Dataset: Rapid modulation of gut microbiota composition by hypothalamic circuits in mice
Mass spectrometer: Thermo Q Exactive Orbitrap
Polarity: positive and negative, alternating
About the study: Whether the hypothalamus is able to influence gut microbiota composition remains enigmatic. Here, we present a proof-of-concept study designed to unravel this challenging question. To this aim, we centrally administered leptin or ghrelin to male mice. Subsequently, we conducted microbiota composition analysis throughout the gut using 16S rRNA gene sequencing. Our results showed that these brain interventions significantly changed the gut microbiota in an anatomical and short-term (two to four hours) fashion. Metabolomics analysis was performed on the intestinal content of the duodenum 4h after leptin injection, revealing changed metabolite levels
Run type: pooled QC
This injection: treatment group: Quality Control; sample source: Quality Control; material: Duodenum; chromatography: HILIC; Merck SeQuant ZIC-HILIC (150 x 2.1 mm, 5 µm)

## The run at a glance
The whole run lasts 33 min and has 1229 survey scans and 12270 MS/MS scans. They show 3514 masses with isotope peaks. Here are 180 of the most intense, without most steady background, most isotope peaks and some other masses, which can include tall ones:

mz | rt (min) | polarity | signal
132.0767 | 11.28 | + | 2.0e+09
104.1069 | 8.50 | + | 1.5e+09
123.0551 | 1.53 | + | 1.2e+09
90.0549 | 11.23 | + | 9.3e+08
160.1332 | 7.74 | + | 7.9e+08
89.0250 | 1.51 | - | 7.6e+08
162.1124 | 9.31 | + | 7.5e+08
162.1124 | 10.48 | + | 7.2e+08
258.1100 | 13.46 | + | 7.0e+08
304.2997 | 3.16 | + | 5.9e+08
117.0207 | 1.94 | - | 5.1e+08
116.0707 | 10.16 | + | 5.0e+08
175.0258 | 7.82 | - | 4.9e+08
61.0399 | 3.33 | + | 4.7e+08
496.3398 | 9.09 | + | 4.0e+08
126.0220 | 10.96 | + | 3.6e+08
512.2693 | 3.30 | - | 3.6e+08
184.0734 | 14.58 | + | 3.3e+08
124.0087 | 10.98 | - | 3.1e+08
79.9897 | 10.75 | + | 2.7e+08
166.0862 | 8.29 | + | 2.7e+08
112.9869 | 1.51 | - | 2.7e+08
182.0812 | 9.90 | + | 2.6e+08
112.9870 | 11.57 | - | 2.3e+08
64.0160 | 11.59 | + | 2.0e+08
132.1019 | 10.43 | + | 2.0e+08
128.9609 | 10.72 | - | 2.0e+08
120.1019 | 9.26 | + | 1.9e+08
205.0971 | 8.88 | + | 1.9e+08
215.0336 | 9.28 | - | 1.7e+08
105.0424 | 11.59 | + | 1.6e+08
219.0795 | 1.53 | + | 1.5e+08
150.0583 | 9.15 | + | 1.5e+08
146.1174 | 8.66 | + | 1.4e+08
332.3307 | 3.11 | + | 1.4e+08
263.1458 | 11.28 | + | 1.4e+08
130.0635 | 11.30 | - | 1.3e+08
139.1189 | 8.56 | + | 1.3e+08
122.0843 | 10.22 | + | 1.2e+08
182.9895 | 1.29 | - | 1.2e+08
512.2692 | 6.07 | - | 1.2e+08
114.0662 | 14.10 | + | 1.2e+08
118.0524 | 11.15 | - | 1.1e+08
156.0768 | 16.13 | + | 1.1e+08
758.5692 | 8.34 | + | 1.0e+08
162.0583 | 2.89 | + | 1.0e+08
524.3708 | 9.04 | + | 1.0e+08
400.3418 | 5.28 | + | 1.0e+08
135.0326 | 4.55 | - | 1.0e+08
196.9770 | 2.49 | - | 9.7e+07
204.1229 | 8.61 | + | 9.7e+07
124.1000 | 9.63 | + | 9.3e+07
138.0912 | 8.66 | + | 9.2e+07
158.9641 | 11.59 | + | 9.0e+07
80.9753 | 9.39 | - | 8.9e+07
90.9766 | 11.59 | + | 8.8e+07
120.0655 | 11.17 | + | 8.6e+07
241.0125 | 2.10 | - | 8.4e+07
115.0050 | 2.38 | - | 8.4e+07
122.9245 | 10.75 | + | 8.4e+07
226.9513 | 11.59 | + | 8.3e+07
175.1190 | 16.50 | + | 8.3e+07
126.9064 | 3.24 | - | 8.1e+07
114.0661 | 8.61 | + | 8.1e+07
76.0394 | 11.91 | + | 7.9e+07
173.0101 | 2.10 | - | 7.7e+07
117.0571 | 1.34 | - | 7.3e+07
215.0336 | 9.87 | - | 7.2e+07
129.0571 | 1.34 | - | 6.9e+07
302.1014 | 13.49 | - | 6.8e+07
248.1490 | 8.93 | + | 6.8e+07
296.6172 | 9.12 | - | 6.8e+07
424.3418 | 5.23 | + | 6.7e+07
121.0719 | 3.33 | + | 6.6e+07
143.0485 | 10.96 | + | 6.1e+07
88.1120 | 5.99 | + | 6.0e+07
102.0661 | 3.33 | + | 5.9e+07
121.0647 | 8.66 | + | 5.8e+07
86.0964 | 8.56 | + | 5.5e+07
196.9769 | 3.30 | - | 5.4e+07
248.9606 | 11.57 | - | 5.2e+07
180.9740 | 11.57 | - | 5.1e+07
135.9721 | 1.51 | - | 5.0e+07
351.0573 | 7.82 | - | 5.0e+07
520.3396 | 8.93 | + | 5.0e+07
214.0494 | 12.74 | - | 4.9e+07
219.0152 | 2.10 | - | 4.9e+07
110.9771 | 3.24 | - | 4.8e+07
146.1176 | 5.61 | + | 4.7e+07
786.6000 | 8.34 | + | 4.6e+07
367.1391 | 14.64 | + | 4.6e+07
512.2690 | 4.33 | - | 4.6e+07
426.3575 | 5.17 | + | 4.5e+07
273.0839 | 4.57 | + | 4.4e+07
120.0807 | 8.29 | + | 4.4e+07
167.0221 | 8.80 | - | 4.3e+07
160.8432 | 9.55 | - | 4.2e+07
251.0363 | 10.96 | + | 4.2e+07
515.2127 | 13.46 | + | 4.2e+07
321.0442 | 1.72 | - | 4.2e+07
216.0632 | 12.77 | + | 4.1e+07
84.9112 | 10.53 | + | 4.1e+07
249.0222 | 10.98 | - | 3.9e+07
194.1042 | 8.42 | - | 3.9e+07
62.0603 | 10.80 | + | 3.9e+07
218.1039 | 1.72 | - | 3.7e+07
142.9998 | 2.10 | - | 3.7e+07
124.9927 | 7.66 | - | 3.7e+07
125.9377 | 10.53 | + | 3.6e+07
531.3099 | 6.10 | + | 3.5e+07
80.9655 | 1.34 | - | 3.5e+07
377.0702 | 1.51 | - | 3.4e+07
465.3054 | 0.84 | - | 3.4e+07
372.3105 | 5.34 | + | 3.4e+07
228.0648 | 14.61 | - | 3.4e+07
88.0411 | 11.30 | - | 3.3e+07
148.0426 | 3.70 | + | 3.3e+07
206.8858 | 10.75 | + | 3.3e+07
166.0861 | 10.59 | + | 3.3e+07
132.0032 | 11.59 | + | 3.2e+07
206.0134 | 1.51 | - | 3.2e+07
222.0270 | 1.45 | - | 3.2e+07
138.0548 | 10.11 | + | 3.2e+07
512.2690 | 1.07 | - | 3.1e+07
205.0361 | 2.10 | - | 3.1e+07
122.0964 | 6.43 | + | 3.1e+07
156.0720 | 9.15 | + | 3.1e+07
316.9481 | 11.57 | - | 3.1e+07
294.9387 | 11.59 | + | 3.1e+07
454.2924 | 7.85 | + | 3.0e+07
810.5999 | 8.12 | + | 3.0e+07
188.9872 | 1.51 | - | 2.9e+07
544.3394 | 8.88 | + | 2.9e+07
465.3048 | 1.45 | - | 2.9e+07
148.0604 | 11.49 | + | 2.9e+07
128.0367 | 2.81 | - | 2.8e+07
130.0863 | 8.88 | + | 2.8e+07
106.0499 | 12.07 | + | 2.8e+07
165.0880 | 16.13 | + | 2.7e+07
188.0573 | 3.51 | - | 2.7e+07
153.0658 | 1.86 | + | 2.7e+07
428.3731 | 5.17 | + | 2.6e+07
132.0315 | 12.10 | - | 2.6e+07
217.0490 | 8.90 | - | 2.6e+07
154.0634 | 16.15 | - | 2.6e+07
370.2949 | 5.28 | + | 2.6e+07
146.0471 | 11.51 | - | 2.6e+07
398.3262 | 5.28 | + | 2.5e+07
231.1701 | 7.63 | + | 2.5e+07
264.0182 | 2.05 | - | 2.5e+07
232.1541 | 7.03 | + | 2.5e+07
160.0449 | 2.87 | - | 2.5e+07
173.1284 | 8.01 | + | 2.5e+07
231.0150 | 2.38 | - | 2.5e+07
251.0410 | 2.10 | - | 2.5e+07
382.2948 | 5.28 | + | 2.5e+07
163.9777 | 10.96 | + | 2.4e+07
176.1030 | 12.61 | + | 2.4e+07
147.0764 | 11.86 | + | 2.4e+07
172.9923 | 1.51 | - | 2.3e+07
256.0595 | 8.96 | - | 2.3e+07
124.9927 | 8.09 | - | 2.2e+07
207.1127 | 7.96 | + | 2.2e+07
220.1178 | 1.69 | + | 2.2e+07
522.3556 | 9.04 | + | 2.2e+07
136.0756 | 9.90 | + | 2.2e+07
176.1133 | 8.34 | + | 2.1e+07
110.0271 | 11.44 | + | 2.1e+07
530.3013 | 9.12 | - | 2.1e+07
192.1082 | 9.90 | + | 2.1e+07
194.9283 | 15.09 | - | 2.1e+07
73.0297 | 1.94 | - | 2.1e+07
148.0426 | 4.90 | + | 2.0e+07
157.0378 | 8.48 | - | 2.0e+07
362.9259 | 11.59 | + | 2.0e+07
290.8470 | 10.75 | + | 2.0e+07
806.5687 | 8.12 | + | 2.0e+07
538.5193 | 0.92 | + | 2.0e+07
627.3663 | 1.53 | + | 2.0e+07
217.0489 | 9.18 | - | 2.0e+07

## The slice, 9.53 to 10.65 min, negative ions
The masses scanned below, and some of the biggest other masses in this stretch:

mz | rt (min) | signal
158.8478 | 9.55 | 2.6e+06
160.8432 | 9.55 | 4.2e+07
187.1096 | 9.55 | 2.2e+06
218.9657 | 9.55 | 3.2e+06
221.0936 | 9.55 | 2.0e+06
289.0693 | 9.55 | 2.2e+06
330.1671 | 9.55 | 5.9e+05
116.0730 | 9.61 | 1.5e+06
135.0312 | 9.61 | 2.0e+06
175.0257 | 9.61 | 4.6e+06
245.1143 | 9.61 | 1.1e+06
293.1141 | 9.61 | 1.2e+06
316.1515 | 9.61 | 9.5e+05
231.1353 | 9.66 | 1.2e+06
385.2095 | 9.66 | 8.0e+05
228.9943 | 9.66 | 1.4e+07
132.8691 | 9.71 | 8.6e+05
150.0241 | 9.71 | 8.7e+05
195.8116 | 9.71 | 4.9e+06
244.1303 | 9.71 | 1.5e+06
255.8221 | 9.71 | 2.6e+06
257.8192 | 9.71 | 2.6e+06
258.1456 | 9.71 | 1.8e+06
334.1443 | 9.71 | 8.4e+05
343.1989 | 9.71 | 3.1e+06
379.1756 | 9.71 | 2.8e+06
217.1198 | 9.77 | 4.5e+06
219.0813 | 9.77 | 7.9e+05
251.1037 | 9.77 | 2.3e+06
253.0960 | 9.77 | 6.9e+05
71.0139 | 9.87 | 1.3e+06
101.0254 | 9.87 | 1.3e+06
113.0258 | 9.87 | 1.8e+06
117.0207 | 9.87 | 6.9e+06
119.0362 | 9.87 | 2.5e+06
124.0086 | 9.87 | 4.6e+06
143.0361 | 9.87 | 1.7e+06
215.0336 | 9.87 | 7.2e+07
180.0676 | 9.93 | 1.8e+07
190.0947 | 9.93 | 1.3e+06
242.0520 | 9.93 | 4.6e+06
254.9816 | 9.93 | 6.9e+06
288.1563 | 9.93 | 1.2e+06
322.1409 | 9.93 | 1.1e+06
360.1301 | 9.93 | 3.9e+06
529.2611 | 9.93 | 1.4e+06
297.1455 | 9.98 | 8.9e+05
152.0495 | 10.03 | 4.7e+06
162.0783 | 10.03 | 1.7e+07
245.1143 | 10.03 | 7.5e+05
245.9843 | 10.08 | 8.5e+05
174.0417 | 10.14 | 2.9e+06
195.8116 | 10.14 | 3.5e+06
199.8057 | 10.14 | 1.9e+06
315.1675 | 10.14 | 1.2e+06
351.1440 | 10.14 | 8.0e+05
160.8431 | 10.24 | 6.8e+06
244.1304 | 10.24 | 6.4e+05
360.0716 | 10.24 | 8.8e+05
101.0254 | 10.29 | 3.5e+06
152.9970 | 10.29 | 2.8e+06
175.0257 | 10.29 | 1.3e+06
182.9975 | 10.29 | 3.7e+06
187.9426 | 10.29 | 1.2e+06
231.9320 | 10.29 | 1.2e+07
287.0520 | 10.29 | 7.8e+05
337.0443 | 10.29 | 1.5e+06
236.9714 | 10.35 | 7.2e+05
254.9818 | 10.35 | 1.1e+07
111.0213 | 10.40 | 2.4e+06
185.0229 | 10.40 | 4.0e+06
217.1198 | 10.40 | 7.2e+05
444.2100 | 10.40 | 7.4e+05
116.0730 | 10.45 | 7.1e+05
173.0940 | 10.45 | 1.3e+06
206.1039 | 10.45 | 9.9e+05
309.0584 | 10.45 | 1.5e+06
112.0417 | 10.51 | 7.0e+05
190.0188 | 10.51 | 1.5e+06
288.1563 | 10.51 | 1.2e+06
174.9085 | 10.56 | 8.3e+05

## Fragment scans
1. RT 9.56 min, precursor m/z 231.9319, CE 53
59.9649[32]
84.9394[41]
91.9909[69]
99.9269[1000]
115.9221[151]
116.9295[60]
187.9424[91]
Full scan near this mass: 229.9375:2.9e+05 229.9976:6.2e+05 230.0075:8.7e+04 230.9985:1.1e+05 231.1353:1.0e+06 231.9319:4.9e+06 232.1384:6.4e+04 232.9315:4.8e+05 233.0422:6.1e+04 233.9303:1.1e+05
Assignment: Likely inorganic or metal-containing ion. Confidence 0.80.

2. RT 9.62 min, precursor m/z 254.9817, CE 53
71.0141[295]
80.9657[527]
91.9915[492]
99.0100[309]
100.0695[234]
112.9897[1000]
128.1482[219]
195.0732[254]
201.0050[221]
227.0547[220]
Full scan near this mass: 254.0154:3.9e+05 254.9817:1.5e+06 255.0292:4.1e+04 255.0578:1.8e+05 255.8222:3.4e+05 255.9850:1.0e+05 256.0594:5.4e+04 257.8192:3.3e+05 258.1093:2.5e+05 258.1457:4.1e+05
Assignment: Ion formula probably C6H7O9S-. This scan alone may not settle the call. Much of the strong signal is not assigned to this ion.

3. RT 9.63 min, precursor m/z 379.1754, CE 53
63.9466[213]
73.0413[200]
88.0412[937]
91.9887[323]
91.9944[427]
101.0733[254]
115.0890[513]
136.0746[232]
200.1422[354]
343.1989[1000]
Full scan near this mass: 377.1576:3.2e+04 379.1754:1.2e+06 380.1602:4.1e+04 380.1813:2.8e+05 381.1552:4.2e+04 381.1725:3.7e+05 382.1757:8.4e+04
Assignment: C15H28ClN4O5-; most likely C15H28N4O5 as [M+Cl]-. No structure assigned. This ion alone may not settle the call. Confidence 0.82.
Annotated peaks: 73.0413 C2H5N2O-; 88.0412 C3H6NO2-; 343.1989 C15H27N4O5- (HCl lost)

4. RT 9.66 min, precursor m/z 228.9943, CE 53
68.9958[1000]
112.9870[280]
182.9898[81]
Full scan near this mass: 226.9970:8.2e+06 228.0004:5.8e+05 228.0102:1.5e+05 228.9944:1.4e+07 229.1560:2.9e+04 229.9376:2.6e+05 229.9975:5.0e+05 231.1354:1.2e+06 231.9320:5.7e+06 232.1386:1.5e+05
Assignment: Ion formula probably C4H3F6O4-. Confidence 0.84.
Annotated peaks: 68.9958 CF3- (C3H3F3O4 lost); 182.9898 C3HF6O2- (CH2O2 lost)

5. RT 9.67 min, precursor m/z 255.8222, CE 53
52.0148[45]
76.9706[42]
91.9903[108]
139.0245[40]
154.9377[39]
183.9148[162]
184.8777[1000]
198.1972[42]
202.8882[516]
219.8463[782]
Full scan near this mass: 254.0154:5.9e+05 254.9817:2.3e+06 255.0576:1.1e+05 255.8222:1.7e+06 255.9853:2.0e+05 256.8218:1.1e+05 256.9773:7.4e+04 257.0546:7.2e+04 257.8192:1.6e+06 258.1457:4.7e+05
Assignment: Likely inorganic or metal-containing ion. Confidence 0.80.

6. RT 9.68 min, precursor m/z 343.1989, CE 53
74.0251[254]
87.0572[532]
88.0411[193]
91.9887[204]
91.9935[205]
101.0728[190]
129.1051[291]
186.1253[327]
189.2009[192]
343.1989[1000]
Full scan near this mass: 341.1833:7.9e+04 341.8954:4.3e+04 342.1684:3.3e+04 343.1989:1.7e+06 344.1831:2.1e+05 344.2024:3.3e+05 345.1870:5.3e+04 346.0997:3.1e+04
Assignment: Comes out with scan 3, and together they fit one molecule, C15H28N4O5, as [M+Cl]- there and [M-H]- here. So this ion is probably C15H27N4O5-.
Possible structures for C15H28N4O5 [M-H]- (probability): CC(C)CC(N)C(=O)NC(C)C(=O)NC(C)C(=O)NC(C)C(=O)O, p=0.17; other, p=0.83
Annotated peaks: 74.0251 C2H4NO2-; 87.0572 C3H7N2O-; 88.0411 C3H6NO2-; 101.0728 C4H9N2O-; 186.1253 C8H16N3O2- (C7H11NO3 lost); 343.1989 precursor

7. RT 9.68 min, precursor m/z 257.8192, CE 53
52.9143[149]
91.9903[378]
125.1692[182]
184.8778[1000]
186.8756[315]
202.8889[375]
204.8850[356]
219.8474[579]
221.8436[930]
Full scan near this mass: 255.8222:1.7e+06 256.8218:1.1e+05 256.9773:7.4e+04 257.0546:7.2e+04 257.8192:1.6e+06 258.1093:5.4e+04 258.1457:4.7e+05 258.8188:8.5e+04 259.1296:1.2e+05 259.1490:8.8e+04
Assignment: Likely inorganic or metal-containing ion. Confidence 0.80.

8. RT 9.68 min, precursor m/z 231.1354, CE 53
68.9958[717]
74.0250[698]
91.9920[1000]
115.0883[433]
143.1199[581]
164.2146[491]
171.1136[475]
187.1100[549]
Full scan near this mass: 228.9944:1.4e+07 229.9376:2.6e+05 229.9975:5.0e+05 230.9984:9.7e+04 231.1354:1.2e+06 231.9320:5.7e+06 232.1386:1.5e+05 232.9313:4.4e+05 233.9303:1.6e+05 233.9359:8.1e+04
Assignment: Ion formula C10H19N2O4-; adduct and structure open. Confidence 0.97. Likely class: Carboxylic acids and derivatives.
Annotated peaks: 74.0250 C2H4NO2- (C8H15NO2 lost); 115.0883 C5H11N2O- (C5H8O3 lost); 143.1199 C7H15N2O- (C3H4O3 lost); 171.1136 C8H15N2O2- (C2H4O2 lost); 187.1100 C8H15N2O3- (C2H4O lost)

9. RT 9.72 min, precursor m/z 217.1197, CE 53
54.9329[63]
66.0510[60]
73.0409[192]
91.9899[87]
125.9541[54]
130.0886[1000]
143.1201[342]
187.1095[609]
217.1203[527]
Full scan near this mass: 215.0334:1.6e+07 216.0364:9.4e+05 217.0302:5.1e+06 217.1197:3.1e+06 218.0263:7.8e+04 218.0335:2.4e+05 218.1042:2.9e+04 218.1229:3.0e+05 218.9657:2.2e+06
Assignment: C9H17N2O4-; most likely C9H18N2O4 as [M-H]-. No structure assigned. Confidence 0.81. Likely class: Carboxylic acids and derivatives. This scan alone may not settle the call. The spectrum may be mixed.
Possible structures for C9H18N2O4 [M-H]- (probability): Serylleucine, CC(C)CC(NC(=O)C(N)CO)C(=O)O, p=0.19; Ser-Ile, CCC(C)C(NC(=O)C(N)CO)C(=O)O, p=0.04; other, p=0.77
Annotated peaks: 73.0409 C2H5N2O- (C7H12O3 lost); 143.1201 C7H15N2O- (C2H2O3 lost); 187.1095 C8H15N2O3- (CH2O lost); 217.1203 precursor

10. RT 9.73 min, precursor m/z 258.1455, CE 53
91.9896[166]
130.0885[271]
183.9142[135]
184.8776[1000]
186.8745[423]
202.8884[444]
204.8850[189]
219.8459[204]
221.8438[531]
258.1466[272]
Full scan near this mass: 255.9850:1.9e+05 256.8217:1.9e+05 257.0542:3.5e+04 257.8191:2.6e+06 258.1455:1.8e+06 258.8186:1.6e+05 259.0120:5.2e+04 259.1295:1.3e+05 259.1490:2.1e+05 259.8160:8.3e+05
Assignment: Likely inorganic or metal-containing ion. Confidence 0.80. The spectrum may be mixed.

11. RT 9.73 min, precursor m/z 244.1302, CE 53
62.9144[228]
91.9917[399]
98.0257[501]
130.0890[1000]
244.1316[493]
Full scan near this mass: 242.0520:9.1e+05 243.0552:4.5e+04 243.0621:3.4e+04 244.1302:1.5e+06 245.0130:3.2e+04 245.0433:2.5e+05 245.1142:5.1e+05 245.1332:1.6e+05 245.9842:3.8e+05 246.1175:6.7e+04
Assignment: Ion formula C10H18N3O4-; adduct and structure open. This scan alone may not settle the call.

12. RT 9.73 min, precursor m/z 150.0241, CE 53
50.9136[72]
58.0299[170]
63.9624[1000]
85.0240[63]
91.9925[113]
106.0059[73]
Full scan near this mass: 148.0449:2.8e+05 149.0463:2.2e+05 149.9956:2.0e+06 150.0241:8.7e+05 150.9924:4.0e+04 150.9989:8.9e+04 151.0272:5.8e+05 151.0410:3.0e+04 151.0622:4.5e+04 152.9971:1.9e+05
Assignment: Likely inorganic or metal-containing ion. Confidence 0.80. The spectrum may be mixed.

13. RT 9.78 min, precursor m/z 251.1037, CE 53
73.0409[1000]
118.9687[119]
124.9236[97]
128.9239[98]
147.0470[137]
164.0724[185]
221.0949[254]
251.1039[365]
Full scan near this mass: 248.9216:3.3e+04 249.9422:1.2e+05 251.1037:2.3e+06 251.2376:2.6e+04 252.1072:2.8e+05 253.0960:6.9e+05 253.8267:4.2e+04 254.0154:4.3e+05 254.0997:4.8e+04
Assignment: Ion formula probably C12H15N2O4-. This scan alone may not settle the call. Confidence 0.80.
Possible structures for C12H16N2O4 [M-H]- (probability): Ser-phe, NC(CO)C(=O)NC(Cc1ccccc1)C(=O)O, p=0.27; other, p=0.73
Annotated peaks: 73.0409 C2H5N2O- (C10H10O3 lost); 164.0724 C9H10NO2- (C3H5NO2 lost); 251.1039 precursor

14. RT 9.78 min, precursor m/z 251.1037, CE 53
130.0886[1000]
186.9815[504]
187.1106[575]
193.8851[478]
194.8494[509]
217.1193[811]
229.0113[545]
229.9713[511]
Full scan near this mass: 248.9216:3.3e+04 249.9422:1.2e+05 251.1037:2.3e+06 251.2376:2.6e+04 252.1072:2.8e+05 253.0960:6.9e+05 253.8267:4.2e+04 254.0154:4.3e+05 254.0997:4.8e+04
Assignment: Ion formula C12H15N2O4-; adduct and structure open. This scan alone may not settle the call. Much of the strong signal is not assigned to this ion.

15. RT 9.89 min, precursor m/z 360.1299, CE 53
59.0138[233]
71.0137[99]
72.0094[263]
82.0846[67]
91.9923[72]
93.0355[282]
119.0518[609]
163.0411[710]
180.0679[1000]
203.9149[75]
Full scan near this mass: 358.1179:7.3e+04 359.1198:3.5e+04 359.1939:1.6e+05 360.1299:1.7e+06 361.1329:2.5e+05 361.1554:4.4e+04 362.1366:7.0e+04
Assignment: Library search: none. Formula: undetermined. Neutral losses: C6H12O6 to 180.0679. By mass alone: 72.0094 C2H2NO2-, 71.0137 C3H3O2-, 59.0138 C2H3O2-.

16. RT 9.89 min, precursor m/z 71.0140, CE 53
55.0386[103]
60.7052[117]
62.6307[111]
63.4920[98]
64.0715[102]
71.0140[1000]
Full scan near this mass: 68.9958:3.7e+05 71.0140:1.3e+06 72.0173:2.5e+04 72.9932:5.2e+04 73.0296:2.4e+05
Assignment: This mass peaks at the same time as that of scan 2, whose fragments include this mass, so it may be a piece formed before the scan. From this scan alone: Ion formula C3H3O2-; adduct and structure open. This ion alone may not settle the call.

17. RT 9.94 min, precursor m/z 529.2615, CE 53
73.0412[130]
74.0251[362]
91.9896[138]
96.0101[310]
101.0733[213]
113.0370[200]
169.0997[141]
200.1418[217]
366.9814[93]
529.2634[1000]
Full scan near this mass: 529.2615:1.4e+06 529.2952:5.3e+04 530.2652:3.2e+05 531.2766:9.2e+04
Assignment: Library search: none. Formula: undetermined. By mass alone: 74.0251 C2H4NO2-, 73.0412 C2H5N2O-.

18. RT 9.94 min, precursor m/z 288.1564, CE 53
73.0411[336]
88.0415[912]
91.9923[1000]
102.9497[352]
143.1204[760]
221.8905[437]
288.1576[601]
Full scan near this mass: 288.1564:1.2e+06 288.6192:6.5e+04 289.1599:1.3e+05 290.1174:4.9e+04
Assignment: Ion formula C12H22N3O5-; adduct and structure open. This scan alone may not settle the call.

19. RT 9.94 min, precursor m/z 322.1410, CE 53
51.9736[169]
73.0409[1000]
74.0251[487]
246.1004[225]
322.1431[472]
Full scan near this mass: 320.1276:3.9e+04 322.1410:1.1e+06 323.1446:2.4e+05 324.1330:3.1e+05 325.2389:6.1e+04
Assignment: C15H20N3O5-; most likely C15H21N3O5 as [M-H]-. No structure assigned. This scan alone may not settle the call. Confidence 0.93.
Possible structures for C15H21N3O5 [M-H]- (probability): Thr-Phe-Gly, CC(O)C(N)C(=O)NC(Cc1ccccc1)C(=O)NCC(=O)O, p=0.15; Gly-Phe-Thr, CC(O)C(NC(=O)C(Cc1ccccc1)NC(=O)CN)C(=O)O, p=0.12; other, p=0.73
Annotated peaks: 73.0409 C2H5N2O-; 74.0251 C2H4NO2-; 246.1004 C13H14N2O3-•; 322.1431 precursor

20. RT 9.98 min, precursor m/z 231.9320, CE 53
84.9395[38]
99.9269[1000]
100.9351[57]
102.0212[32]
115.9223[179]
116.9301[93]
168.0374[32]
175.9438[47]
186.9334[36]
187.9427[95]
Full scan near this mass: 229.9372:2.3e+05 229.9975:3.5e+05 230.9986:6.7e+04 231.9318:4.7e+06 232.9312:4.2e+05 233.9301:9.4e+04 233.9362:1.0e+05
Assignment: Likely inorganic or metal-containing ion. Confidence 0.80.

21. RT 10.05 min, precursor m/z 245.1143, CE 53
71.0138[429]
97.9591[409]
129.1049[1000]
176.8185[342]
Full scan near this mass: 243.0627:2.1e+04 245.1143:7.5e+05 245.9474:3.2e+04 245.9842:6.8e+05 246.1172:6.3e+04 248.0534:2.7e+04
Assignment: Ion formula probably C10H17N2O5-. Much of the strong signal is not assigned to this ion.

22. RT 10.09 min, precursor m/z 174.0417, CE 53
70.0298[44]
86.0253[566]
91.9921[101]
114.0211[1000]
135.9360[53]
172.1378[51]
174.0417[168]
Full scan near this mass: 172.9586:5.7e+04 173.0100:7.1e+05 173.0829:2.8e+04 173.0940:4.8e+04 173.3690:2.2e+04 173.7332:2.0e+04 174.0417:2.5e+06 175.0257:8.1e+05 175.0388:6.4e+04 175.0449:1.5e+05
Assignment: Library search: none. Formula: undetermined. Neutral losses: C2H4O2 to 114.0211. By mass alone: 86.0253 C3H4NO2-.

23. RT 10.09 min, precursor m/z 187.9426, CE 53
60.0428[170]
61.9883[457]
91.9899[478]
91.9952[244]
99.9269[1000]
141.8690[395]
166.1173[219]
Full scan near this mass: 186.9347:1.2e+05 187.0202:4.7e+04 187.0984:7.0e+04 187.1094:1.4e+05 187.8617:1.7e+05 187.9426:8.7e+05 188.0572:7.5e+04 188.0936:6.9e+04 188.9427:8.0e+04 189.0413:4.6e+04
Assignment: Likely inorganic or metal-containing ion. Confidence 0.80.

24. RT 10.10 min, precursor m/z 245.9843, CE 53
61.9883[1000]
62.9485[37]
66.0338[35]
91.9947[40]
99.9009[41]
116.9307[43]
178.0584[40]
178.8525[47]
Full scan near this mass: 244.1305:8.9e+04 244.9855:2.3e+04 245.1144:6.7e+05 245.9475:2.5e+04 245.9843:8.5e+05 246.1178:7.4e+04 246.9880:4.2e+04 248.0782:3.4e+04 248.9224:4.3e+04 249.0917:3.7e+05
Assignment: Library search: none. Ranked ion formulas (unconfirmed): C4H9NO7PS-, score 0.31.

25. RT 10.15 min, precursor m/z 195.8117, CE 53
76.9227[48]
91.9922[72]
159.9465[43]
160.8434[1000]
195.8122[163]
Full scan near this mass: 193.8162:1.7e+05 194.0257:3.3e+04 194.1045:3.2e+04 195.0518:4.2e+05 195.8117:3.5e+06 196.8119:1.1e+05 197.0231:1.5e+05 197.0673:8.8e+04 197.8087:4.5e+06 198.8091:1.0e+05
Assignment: Likely inorganic or metal-containing ion. Confidence 0.65.

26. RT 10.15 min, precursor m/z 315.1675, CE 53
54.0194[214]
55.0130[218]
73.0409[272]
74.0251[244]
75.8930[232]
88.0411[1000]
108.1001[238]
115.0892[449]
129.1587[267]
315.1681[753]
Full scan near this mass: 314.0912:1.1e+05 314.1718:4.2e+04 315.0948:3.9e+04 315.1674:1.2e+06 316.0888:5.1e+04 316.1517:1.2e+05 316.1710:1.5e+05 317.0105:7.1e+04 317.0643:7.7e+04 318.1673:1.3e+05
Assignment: Ion formula C13H23N4O5-; adduct and structure open. This scan alone may not settle the call.

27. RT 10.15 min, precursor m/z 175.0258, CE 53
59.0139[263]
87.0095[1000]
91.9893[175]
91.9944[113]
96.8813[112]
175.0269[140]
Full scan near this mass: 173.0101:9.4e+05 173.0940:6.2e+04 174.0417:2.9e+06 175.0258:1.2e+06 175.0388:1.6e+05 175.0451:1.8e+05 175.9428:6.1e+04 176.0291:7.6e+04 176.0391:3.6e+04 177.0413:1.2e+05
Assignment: Ion formula probably C7H3N4O2-. Possibly formed in the source. Much of the strong signal is not assigned to this ion.

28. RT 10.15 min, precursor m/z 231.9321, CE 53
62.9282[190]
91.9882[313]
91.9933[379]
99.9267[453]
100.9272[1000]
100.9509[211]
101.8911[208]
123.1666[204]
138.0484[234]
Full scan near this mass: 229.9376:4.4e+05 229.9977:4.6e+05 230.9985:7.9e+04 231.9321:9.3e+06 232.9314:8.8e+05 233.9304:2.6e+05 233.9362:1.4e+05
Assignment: Likely inorganic or metal-containing ion. Confidence 0.80.

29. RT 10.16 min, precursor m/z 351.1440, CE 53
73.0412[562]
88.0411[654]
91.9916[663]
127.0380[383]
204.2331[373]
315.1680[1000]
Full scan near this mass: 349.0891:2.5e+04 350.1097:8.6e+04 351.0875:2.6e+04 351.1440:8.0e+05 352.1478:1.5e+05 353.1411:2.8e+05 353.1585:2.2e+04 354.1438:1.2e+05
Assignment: C13H24ClN4O5-; most likely C13H24N4O5 as [M+Cl]-. No structure assigned. This scan alone may not settle the call. Confidence 0.83.
Annotated peaks: 73.0412 C2H5N2O-; 88.0411 C3H6NO2-; 91.9916 C2H3ClNO-; 127.0380 C4H5N3O2-•; 315.1680 C13H23N4O5- (HCl lost)

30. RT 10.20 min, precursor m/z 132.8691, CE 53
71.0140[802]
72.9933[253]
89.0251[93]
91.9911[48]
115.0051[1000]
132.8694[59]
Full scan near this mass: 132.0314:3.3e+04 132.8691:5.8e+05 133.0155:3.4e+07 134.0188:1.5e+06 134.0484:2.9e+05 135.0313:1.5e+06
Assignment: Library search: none. Formula: undetermined. The spectrum may be mixed.

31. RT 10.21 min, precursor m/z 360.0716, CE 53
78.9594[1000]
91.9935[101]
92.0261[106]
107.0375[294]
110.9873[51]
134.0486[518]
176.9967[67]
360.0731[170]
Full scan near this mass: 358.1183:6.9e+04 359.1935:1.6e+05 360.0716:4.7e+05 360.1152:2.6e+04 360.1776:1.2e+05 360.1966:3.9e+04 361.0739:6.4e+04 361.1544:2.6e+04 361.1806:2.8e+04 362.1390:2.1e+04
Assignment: [M-H]- of C11H16N5O7P; best candidate, uncertain: COP(=O)(O)OCC1OC(n2cnc3c(N)ncnc32)C(O)C1O. Confidence 0.68.
Possible structures for C11H16N5O7P [M-H]- (probability): COP(=O)(O)OCC1OC(n2cnc3c(N)ncnc32)C(O)C1O, p=0.68; COP(=O)(O)OC1C(CO)OC(n2cnc3c(N)ncnc32)C1O, p=0.07; 2'-O-methyladenosine 5'-monophosphate, COC1C(O)C(COP(=O)(O)O)OC1n1cnc2c(N)ncnc21, p=0.03; other, p=0.22
Annotated peaks: 78.9594 O3P-; 92.0261 C4H2N3-; 360.0731 precursor

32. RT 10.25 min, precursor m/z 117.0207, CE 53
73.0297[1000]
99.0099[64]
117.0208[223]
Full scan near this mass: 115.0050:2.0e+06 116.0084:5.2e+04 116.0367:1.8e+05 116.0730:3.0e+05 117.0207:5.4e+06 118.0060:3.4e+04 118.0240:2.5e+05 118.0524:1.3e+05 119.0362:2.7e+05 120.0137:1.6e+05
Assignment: Ion formula probably C5HN4-. This ion alone may not settle the call.

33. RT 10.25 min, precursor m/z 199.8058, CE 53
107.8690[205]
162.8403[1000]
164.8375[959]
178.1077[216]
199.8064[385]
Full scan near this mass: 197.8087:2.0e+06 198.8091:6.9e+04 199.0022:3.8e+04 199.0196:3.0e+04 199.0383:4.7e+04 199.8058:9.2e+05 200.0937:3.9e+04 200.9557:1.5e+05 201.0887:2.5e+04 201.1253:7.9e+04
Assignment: Likely inorganic or metal-containing ion. Confidence 0.80.

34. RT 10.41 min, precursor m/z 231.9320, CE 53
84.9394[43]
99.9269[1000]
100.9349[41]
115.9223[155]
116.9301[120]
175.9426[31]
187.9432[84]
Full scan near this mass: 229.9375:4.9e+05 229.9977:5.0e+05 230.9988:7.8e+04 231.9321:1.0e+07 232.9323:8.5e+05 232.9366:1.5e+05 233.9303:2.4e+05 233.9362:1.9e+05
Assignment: Likely inorganic or metal-containing ion. Confidence 0.80.

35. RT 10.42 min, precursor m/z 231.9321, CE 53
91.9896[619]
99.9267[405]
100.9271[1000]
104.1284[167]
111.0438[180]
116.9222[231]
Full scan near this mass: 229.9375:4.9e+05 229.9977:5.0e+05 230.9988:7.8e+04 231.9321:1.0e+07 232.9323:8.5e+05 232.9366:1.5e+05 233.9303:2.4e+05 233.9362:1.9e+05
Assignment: Likely inorganic or metal-containing ion. Confidence 0.80.

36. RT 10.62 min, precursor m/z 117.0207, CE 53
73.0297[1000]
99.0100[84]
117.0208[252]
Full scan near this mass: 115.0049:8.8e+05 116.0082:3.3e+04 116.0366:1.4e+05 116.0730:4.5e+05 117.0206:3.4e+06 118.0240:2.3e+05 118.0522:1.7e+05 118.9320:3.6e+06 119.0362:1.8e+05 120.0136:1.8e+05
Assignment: Ion formula probably C5HN4-. This ion alone may not settle the call.

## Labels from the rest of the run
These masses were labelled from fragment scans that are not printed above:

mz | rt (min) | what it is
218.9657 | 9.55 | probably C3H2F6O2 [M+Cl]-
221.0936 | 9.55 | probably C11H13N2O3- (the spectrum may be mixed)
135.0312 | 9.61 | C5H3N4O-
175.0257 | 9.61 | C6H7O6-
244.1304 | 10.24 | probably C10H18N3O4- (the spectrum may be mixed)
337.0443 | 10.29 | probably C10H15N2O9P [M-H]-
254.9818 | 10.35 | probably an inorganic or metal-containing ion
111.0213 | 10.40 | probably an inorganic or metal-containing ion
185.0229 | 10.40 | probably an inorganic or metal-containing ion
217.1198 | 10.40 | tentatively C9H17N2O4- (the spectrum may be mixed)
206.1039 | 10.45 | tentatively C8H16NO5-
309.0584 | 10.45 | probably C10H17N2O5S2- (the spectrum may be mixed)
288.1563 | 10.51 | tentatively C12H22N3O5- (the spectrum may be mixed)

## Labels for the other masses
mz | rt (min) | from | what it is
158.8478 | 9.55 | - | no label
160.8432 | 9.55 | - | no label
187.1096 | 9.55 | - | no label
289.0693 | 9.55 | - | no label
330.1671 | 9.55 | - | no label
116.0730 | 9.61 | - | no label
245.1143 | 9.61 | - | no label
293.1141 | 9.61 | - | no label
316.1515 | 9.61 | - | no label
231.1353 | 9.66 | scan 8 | C10H19N2O4-
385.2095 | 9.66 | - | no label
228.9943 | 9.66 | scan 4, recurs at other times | tentatively C4H3F6O4- (perhaps background, or a peak's tail)
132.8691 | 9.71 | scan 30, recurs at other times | no label (perhaps background, or a peak's tail)
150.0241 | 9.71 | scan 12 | probably an inorganic or metal-containing ion
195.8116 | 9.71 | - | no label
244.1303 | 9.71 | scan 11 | probably C10H18N3O4-
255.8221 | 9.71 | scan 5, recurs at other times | probably an inorganic or metal-containing ion (perhaps background, or a peak's tail)
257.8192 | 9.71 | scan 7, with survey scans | probably an isotope peak of 255.8221
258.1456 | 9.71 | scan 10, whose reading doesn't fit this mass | no label
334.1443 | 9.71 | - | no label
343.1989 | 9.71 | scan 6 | probably C15H28N4O5 [M-H]-
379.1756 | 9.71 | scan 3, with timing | probably [M+Cl]- of the molecule that gives 343.1989 (C15H28N4O5)
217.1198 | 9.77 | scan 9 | probably C9H18N2O4 [M-H]- (the spectrum may be mixed)
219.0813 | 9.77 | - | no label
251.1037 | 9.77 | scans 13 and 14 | tentatively C12H15N2O4-
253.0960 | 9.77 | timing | probably [M+Cl]- of the molecule that gives 217.1198 (C9H18N2O4)
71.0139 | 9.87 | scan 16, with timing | C3H3O2-, probably an in-source fragment of the molecule that gives 254.9816 (tentatively C6H7O9S-)
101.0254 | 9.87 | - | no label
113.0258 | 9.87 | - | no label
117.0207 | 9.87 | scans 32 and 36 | tentatively C5HN4-
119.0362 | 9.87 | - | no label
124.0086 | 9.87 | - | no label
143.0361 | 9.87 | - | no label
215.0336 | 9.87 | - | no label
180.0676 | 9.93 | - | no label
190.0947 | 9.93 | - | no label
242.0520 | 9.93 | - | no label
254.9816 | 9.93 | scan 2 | tentatively C6H7O9S- (the spectrum may be mixed)
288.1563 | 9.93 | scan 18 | probably C12H22N3O5-
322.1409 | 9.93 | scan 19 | probably C15H21N3O5 [M-H]-
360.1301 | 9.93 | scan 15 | no label
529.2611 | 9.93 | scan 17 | no label
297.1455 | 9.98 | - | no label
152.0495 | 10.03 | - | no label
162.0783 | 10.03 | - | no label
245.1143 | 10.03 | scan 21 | tentatively C10H17N2O5- (the spectrum may be mixed)
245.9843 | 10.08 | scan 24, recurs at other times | no label (perhaps background, or a peak's tail)
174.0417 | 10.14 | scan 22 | no label
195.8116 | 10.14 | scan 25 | probably an inorganic or metal-containing ion
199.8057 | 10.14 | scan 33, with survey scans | probably an isotope peak of 197.8087
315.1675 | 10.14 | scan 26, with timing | probably [M-H]- of the molecule that gives 351.1440 (C13H24N4O5)
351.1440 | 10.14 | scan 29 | probably C13H24N4O5 [M+Cl]-
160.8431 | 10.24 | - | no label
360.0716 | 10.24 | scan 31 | tentatively COP(=O)(O)OCC1OC(n2cnc3c(N)ncnc32)C(O)C1O, C11H16N5O7P [M-H]-
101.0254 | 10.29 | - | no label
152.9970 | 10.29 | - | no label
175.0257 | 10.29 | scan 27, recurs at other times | tentatively C7H3N4O2- (the spectrum may be mixed) (perhaps background, or a peak's tail)
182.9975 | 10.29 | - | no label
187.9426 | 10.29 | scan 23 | probably an inorganic or metal-containing ion
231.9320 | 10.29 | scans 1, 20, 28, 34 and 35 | probably an inorganic or metal-containing ion
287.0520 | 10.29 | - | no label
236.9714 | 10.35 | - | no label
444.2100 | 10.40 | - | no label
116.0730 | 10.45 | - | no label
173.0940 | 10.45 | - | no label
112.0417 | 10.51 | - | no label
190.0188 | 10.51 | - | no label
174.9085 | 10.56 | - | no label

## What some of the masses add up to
- At 9.71 min, 2 masses probably come from one molecule, C15H28N4O5: 343.1989 [M-H]- and 379.1756 [M+Cl]-.
- At 9.77 min, 2 masses probably come from one molecule, C9H18N2O4: 217.1198 [M-H]- and 253.0960 [M+Cl]-.
- At 10.14 min, 2 masses probably come from one molecule, C13H24N4O5: 351.1440 [M+Cl]- and 315.1675 [M-H]-.